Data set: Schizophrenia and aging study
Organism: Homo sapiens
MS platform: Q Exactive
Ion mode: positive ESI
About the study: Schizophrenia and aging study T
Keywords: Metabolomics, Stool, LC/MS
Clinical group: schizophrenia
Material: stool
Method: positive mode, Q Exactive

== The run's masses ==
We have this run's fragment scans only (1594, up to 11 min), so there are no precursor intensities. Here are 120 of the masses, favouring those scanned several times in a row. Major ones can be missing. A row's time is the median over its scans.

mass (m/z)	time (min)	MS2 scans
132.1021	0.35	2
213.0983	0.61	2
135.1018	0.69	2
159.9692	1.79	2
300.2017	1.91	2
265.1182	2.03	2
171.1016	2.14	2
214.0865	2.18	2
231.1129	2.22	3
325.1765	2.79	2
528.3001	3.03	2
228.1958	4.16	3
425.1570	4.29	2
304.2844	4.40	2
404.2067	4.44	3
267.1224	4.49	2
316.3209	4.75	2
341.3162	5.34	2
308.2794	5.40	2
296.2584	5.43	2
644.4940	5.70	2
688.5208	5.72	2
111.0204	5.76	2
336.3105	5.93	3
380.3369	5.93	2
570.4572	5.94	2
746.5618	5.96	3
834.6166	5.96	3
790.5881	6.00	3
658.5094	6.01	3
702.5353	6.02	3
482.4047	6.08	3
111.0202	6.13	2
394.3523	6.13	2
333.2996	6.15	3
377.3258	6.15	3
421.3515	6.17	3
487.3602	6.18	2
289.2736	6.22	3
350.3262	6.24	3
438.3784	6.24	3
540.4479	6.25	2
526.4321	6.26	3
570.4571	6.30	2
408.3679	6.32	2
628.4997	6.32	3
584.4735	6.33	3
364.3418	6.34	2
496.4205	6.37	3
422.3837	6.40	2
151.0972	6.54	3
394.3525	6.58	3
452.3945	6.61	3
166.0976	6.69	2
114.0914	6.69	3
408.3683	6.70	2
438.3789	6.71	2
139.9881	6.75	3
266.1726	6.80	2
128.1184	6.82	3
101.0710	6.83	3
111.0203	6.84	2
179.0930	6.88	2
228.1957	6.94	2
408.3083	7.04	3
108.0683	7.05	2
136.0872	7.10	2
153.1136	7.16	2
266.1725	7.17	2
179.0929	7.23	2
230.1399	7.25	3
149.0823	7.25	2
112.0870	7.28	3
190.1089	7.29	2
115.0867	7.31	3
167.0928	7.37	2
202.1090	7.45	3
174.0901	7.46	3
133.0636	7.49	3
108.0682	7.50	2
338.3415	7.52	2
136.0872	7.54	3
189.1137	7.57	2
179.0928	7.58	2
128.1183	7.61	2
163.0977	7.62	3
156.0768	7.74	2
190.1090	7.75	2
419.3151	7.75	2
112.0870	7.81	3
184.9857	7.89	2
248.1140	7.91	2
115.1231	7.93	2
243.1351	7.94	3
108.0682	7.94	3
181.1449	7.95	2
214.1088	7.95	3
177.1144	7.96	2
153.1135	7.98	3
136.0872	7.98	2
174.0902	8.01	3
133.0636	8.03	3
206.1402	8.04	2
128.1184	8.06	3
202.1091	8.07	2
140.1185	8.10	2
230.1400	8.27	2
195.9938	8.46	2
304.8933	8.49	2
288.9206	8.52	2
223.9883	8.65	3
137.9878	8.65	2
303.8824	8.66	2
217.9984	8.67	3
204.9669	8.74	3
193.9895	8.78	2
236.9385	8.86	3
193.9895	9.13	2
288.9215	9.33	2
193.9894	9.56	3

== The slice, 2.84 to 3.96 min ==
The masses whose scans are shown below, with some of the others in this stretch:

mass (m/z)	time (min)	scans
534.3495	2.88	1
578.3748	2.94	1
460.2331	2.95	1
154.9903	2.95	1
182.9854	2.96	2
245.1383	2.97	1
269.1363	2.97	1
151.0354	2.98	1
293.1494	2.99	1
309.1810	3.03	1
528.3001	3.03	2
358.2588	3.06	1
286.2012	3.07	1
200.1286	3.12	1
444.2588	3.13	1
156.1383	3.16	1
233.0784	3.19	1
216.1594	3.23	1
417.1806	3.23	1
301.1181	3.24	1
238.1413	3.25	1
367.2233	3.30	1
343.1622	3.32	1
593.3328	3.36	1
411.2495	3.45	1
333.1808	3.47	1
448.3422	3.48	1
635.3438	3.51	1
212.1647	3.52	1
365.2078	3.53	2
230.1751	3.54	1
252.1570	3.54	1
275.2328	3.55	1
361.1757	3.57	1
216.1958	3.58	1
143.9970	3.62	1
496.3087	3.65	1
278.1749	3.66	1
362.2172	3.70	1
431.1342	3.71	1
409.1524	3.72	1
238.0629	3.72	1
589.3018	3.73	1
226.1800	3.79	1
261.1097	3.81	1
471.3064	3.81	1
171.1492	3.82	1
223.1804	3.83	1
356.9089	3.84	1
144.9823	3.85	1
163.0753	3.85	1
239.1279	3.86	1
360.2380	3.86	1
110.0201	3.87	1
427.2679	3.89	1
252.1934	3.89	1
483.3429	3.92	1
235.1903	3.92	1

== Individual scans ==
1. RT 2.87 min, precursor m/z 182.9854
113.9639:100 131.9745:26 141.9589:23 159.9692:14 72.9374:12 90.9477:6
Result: Reads as inorganic or metal-containing ion. Confidence 0.80.

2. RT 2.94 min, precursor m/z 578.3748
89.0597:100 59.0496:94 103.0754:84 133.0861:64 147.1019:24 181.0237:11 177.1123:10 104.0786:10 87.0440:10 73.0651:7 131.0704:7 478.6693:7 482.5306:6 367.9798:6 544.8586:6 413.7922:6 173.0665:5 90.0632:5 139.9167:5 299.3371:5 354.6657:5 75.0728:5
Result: [M+NH4]+ of C25H52O13, probably COCCOCCOCCOCCOCCOCCOCCOCCOCCOCCOCCOCCO. Confidence 0.71. Likely class: Organooxygen compounds.
Annotated peaks: 59.0496: C3H7O+; 73.0651: C4H9O+; 87.0440: C4H7O2+; 89.0597: C4H9O2+; 103.0754: C5H11O2+ (*CCOCCOC); 131.0704: C6H11O3+; 133.0861: C6H13O3+; 147.1019: C7H15O3+ (*CCOCCOCCOC); 177.1123: C8H17O4+
Candidates for C25H52O13 [M+NH4]+, with the chance of each: COCCOCCOCCOCCOCCOCCOCCOCCOCCOCCOCCOCCO 71%; not listed 29%

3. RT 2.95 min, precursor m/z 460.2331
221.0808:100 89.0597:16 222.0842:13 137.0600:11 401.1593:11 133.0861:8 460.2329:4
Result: Tentative composition C25H34NO7+. Confidence 0.66.
Annotated peaks: 137.0600: C8H9O2+; 221.0808: C12H13O4+; 401.1593: C22H25O7+ loss of C3H9N; 460.2329: precursor
Candidates for C25H34NO7 [M]+, with the chance of each: COc1cc(CC(CO)Oc2ccc(C=CC(=O)OCC[N+](C)(C)C)cc2OC)ccc1O (in silico) 11%; not listed 89%

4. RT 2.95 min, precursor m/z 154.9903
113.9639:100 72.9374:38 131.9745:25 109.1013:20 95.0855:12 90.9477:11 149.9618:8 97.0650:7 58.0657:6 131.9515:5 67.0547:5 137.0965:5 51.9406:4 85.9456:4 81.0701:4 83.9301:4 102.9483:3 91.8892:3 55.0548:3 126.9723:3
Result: Likely iron adduct ion: FeC4H7N2O+. Confidence 0.94.

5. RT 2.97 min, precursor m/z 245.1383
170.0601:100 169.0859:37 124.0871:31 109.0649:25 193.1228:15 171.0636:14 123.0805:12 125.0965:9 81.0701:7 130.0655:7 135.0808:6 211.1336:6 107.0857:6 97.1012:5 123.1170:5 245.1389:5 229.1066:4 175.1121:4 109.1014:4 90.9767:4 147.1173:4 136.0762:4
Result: The ion is C12H21O5+. This scan alone may not settle the call.

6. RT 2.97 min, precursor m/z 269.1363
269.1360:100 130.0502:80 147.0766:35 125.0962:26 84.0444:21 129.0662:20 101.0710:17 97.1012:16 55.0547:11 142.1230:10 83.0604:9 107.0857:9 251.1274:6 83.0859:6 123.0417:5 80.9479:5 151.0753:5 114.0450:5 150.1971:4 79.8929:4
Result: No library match. No confident formula. By mass alone: 147.0766 C5H11N2O3+, 125.0962 C8H13O+, 107.0857 C8H11+, 101.0710 C4H9N2O+, 97.1012 C7H13+, 84.0444 C4H6NO+, 83.0859 C6H11+, 83.0604 C4H7N2+, 55.0547 C4H7+.

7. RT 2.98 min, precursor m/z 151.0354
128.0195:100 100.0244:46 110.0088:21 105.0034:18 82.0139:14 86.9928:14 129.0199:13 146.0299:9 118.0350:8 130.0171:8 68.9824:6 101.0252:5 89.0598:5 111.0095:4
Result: Likely magnesium adduct ion: MgC5H7N2O2+. Confidence 0.79.

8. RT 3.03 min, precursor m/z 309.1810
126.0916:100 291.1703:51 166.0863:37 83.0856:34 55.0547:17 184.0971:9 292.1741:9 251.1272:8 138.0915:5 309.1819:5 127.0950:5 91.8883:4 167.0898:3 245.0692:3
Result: Tentative composition C16H25N2O4+. This scan alone may not settle the call. Confidence 0.84.
Annotated peaks: 55.0547: C4H7+; 83.0856: C6H11+; 126.0916: C7H12NO+ loss of C9H13NO3; 138.0915: C8H12NO+ loss of C8H13NO3; 166.0863: C9H12NO2+ loss of C7H13NO2; 184.0971: C9H14NO3+ loss of C7H11NO; 251.1272: C14H19O4+ loss of C2H6N2; 291.1703: C16H23N2O3+ loss of H2O; 309.1819: precursor

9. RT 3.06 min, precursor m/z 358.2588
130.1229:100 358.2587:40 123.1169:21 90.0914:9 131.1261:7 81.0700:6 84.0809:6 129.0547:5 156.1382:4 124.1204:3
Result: C19H36NO5+; most likely C19H35NO5 as [M+H]+. No structure assigned. Confidence 0.83. Likely class: Fatty Acyls.
Annotated peaks: 81.0700: C6H9+; 84.0809: C5H10N+; 90.0914: C4H12NO+; 123.1169: C9H15+; 129.0547: C6H9O3+; 130.1229: C7H16NO+; 358.2587: precursor

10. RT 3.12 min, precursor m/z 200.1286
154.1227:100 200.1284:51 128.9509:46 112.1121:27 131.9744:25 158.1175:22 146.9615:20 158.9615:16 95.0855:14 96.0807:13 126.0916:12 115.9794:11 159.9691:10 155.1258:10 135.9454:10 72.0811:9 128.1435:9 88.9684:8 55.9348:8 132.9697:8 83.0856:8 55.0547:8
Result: C10H18NO3+; most likely C10H17NO3 as [M+H]+. No structure assigned. Confidence 0.76.
Annotated peaks: 55.0547: C4H7+ loss of C6H11NO3; 72.0811: C4H10N+ loss of C6H8O3; 83.0856: C6H11+ loss of C4H7NO3; 95.0855: C7H11+ loss of C3H7NO3; 96.0807: C6H10N+ loss of C4H8O3; 112.1121: C7H14N+ loss of C3H4O3; 126.0916: C7H12NO+ loss of C3H6O2; 128.1435: C8H18N+ loss of C2O3; 154.1227: C9H16NO+ loss of CH2O2; 158.1175: C8H16NO2+ loss of C2H2O; 200.1284: precursor

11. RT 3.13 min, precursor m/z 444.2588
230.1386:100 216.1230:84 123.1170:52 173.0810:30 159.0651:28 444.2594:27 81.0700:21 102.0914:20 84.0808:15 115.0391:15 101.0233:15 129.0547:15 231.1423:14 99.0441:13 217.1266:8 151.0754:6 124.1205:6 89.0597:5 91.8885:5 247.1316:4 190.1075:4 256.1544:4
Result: Tentative composition C22H38NO8+. Confidence 0.69.
Annotated peaks: 81.0700: C6H9+; 84.0808: C5H10N+; 89.0597: C4H9O2+; 99.0441: C5H7O2+; 101.0233: C4H5O3+; 102.0914: C5H12NO+; 115.0391: C5H7O3+; 123.1170: C9H15+; 129.0547: C6H9O3+; 151.0754: C9H11O2+; 159.0651: C7H11O4+; 173.0810: C8H13O4+; 216.1230: C10H18NO4+; 230.1386: C11H20NO4+; 444.2594: precursor
Candidates for C22H37NO8 [M+H]+, with the chance of each: CCOC(=O)CCC(=O)OCCN1C(C)(C)CC(OC(=O)CCC(=O)OC)CC1(C)C (in silico) 12%; not listed 88%

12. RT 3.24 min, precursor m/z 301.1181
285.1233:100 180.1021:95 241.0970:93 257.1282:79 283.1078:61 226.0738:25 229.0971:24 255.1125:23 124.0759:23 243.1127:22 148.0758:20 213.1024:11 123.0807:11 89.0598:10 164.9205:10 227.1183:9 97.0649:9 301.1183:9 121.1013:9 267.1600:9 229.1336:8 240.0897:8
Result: C16H17N2O4+; most likely C16H16N2O4 as [M+H]+. No structure assigned. Confidence 0.84.
Annotated peaks: 97.0649: C6H9O+; 121.1013: C9H13+ loss of C7H4N2O4; 123.0807: C8H11O+ loss of C8H6N2O3; 124.0759: C7H10NO+ loss of C9H7NO3; 148.0758: C9H10NO+ loss of C7H7NO3; 180.1021: C10H14NO2+ loss of C6H3NO2; 213.1024: C13H13N2O+ loss of C3H4O3; 226.0738: C13H10N2O2+•; 227.1183: C14H15N2O+ loss of C2H2O3; 229.0971: C13H13N2O2+ loss of C3H4O2; 229.1336: C14H17N2O+ loss of C2O3; 241.0970: C14H13N2O2+ loss of C2H4O2; 243.1127: C14H15N2O2+ loss of C2H2O2; 255.1125: C15H15N2O2+ loss of CH2O2; 257.1282: C15H17N2O2+ loss of CO2; 283.1078: C16H15N2O3+ loss of H2O; 301.1183: precursor
Candidates for C16H16N2O4 [M+H]+, with the chance of each: C=CC1=C(C)C(=O)NC1=CC1=C(C)C(=CCC(=O)O)C(=O)N1 (in silico) 7%; C=CC1=C(C)C(=CC2=C(C)C(=CCC(=O)O)C(=O)N2)NC1=O (in silico) 7%; not listed 86%

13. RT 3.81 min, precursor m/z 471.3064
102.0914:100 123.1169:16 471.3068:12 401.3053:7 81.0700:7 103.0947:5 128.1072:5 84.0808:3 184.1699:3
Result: C24H43N2O7+; most likely C24H42N2O7 as [M+H]+. No structure assigned. Confidence 0.78.
Annotated peaks: 81.0700: C6H9+; 102.0914: C5H12NO+; 123.1169: C9H15+; 128.1072: C7H14NO+; 471.3068: precursor

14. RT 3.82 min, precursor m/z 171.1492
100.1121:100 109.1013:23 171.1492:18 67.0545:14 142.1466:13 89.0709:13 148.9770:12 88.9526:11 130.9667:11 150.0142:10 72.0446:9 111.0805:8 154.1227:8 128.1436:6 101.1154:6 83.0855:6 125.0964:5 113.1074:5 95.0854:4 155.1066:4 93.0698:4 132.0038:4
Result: C9H19N2O+; most likely C9H18N2O as [M+H]+. No structure assigned. Confidence 0.79.
Annotated peaks: 67.0545: C5H7+ loss of C4H12N2O; 72.0446: C3H6NO+ loss of C6H13N; 83.0855: C6H11+ loss of C3H8N2O; 89.0709: C3H9N2O+ loss of C6H10; 93.0698: C7H9+; 95.0854: C7H11+ loss of C2H8N2O; 100.1121: C6H14N+ loss of C3H5NO; 109.1013: C8H13+ loss of CH6N2O; 111.0805: C7H11O+ loss of C2H8N2; 113.1074: C6H13N2+ loss of C3H6O; 125.0964: C8H13O+ loss of CH6N2; 128.1436: C8H18N+ loss of HNCO; 154.1227: C9H16NO+ loss of NH3; 171.1492: precursor

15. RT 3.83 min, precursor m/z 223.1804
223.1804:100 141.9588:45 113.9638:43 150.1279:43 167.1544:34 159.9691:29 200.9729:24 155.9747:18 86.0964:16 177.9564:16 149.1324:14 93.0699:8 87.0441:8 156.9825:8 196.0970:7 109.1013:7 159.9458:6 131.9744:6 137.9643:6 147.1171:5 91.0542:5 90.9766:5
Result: C13H23N2O+; most likely C13H22N2O as [M+H]+. No structure assigned.

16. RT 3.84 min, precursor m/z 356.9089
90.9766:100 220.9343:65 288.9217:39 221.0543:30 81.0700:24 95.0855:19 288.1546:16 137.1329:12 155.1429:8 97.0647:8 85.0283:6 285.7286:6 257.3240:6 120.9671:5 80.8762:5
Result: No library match. No confident formula. By mass alone: 155.1429 C10H19O+, 137.1329 C10H17+, 97.0647 C6H9O+, 95.0855 C7H11+, 85.0283 C4H5O2+, 81.0700 C6H9+.

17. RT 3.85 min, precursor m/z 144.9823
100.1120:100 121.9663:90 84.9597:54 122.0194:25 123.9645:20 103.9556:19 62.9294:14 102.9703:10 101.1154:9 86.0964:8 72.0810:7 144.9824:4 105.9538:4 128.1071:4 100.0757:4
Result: Reads as inorganic or metal-containing ion. Confidence 0.80.

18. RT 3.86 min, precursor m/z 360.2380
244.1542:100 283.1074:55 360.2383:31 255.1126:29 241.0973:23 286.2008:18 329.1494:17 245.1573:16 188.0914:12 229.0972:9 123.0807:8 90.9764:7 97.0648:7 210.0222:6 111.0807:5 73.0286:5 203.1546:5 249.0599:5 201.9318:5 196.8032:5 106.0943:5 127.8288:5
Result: Tentative composition C18H34NO6+. This scan alone may not settle the call.

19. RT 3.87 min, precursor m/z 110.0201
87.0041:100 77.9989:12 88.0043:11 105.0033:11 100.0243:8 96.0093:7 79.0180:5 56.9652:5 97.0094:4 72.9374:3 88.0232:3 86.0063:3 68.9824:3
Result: Reads as inorganic or metal-containing ion. This scan alone may not settle the call. Confidence 0.89.

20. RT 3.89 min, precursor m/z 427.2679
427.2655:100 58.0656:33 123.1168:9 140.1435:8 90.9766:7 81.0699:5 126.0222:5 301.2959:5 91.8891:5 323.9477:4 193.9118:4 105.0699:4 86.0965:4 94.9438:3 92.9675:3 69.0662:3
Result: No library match. No confident formula. By mass alone: 140.1435 C9H18N+, 123.1168 C9H15+, 105.0699 C8H9+, 86.0965 C5H12N+, 81.0699 C6H9+, 58.0656 C3H8N+.

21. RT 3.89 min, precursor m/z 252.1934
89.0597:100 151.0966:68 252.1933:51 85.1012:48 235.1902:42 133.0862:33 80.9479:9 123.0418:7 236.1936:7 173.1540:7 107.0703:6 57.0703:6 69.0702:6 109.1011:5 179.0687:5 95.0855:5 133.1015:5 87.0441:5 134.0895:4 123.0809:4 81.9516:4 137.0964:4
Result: C13H27NNaO2+; most likely C13H27NO2 as [M+Na]+. No structure assigned. Confidence 0.75. Likely class: Fatty Acyls. This ion alone may not settle the call.
Annotated peaks: 57.0703: C4H9+ loss of C9H18NNaO2; 69.0702: C5H9+ loss of C8H18NNaO2; 85.1012: C6H13+ loss of C7H14NNaO2; 87.0441: C4H7O2+ loss of C9H20NNa; 95.0855: C7H11+; 109.1011: C8H13+; 123.0418: C5H8NaO2+ loss of C8H19N; 123.0809: C8H11O+; 133.1015: C10H13+; 137.0964: C9H13O+; 173.1540: C10H21O2+ loss of C3H6NNa; 252.1933: precursor

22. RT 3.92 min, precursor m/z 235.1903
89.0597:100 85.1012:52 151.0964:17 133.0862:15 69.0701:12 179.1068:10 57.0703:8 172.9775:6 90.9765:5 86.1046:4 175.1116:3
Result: Tentatively 2-[2-(2-hexoxyethoxy)ethoxy]ethanol, CCCCCCOCCOCCOCCO (C12H26O4, [M+H]+). Confidence 0.54. Likely class: Organooxygen compounds.
Annotated peaks: 57.0703: C4H9+ loss of C8H18O4; 69.0701: C5H9+; 85.1012: C6H13+ loss of C6H14O4; 89.0597: C4H9O2+ loss of C8H18O2; 133.0862: C6H13O3+ loss of C6H14O; 151.0964: C6H15O4+ loss of C6H12
Candidates for C12H26O4 [M+H]+, with the chance of each: 2-[2-(2-hexoxyethoxy)ethoxy]ethanol, CCCCCCOCCOCCOCCO 54%; 2-[2-[2-(4-methylpentoxy)ethoxy]ethoxy]ethanol, CC(C)CCCOCCOCCOCCO 11%; CCC(C)CCOCCOCCOCCO (in silico) 3%; not listed 32%

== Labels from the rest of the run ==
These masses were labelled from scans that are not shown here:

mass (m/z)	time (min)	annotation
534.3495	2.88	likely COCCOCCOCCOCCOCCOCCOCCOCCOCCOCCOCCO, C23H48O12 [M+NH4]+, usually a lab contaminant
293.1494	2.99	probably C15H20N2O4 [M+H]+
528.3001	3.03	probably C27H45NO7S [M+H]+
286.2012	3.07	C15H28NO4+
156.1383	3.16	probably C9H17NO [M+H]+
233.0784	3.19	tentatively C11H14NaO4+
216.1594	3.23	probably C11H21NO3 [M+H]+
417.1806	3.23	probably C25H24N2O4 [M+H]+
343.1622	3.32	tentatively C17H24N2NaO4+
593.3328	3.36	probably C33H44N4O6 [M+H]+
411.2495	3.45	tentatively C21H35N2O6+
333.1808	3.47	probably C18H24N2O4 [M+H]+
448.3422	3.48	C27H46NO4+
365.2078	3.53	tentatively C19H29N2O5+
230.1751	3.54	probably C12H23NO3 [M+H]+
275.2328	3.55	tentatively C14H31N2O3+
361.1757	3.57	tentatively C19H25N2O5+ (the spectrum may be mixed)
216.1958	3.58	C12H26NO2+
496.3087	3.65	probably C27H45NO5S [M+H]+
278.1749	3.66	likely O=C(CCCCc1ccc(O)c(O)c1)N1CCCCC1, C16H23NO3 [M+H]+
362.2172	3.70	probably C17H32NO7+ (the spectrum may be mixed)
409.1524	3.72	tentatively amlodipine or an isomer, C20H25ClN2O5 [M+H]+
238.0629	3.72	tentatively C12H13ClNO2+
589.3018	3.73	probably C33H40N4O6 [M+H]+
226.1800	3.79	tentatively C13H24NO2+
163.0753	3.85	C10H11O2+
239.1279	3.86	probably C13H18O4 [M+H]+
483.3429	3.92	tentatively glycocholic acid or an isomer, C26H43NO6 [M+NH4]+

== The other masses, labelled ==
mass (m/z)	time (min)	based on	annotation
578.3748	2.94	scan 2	likely COCCOCCOCCOCCOCCOCCOCCOCCOCCOCCOCCOCCO, C25H52O13 [M+NH4]+, usually a lab contaminant
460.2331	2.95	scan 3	tentatively C25H34NO7+
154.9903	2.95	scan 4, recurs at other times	probably an iron adduct ion (perhaps background, or a peak's tail)
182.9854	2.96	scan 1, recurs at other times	probably an inorganic or metal-containing ion (perhaps background, or a peak's tail)
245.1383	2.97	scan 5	probably C12H21O5+
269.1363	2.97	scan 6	unknown
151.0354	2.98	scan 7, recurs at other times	probably a magnesium adduct ion (perhaps background, or a peak's tail)
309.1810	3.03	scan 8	tentatively C16H25N2O4+
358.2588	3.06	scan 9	probably C19H35NO5 [M+H]+
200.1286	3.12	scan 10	probably C10H17NO3 [M+H]+
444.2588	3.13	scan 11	tentatively C22H38NO8+
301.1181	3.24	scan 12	probably C16H16N2O4 [M+H]+
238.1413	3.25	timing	probably [M+Na]+ of the molecule that gives 216.1594 (C11H21NO3)
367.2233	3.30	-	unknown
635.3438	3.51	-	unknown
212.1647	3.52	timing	probably [M+H-H2O]+ of the molecule that gives 230.1751 (C12H23NO3)
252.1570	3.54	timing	probably [M+Na]+ of the molecule that gives 230.1751 (C12H23NO3)
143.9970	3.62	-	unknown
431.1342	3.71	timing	probably [M+Na]+ of the molecule that gives 409.1524 (tentatively amlodipine or an isomer)
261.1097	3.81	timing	probably [M+Na]+ of the molecule that gives 239.1279 (C13H18O4)
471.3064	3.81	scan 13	probably C24H42N2O7 [M+H]+
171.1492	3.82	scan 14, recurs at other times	probably C9H18N2O [M+H]+ (perhaps background, or a peak's tail)
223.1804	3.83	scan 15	probably C13H22N2O [M+H]+
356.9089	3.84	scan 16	unknown
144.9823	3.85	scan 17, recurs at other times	probably an inorganic or metal-containing ion (perhaps background, or a peak's tail)
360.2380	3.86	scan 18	tentatively C18H34NO6+
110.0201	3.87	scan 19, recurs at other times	probably an inorganic or metal-containing ion (perhaps background, or a peak's tail)
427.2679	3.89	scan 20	unknown
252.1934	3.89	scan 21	probably C13H27NO2 [M+Na]+
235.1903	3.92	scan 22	tentatively 2-[2-(2-hexoxyethoxy)ethoxy]ethanol, C12H26O4 [M+H]+, usually a lab contaminant

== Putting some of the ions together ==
- At 3.23 min, 2 masses probably come from one molecule, C11H21NO3: 216.1594 [M+H]+ and 238.1413 [M+Na]+.
- At 3.54 min, 3 masses probably come from one molecule, C12H23NO3: 230.1751 [M+H]+, 252.1570 [M+Na]+ and 212.1647 [M+H-H2O]+.
- At 3.72 min, 2 masses probably come from one molecule, tentatively amlodipine or an isomer (C20H25ClN2O5): 409.1524 [M+H]+ and 431.1342 [M+Na]+.
- At 3.86 min, 2 masses probably come from one molecule, C13H18O4: 239.1279 [M+H]+ and 261.1097 [M+Na]+.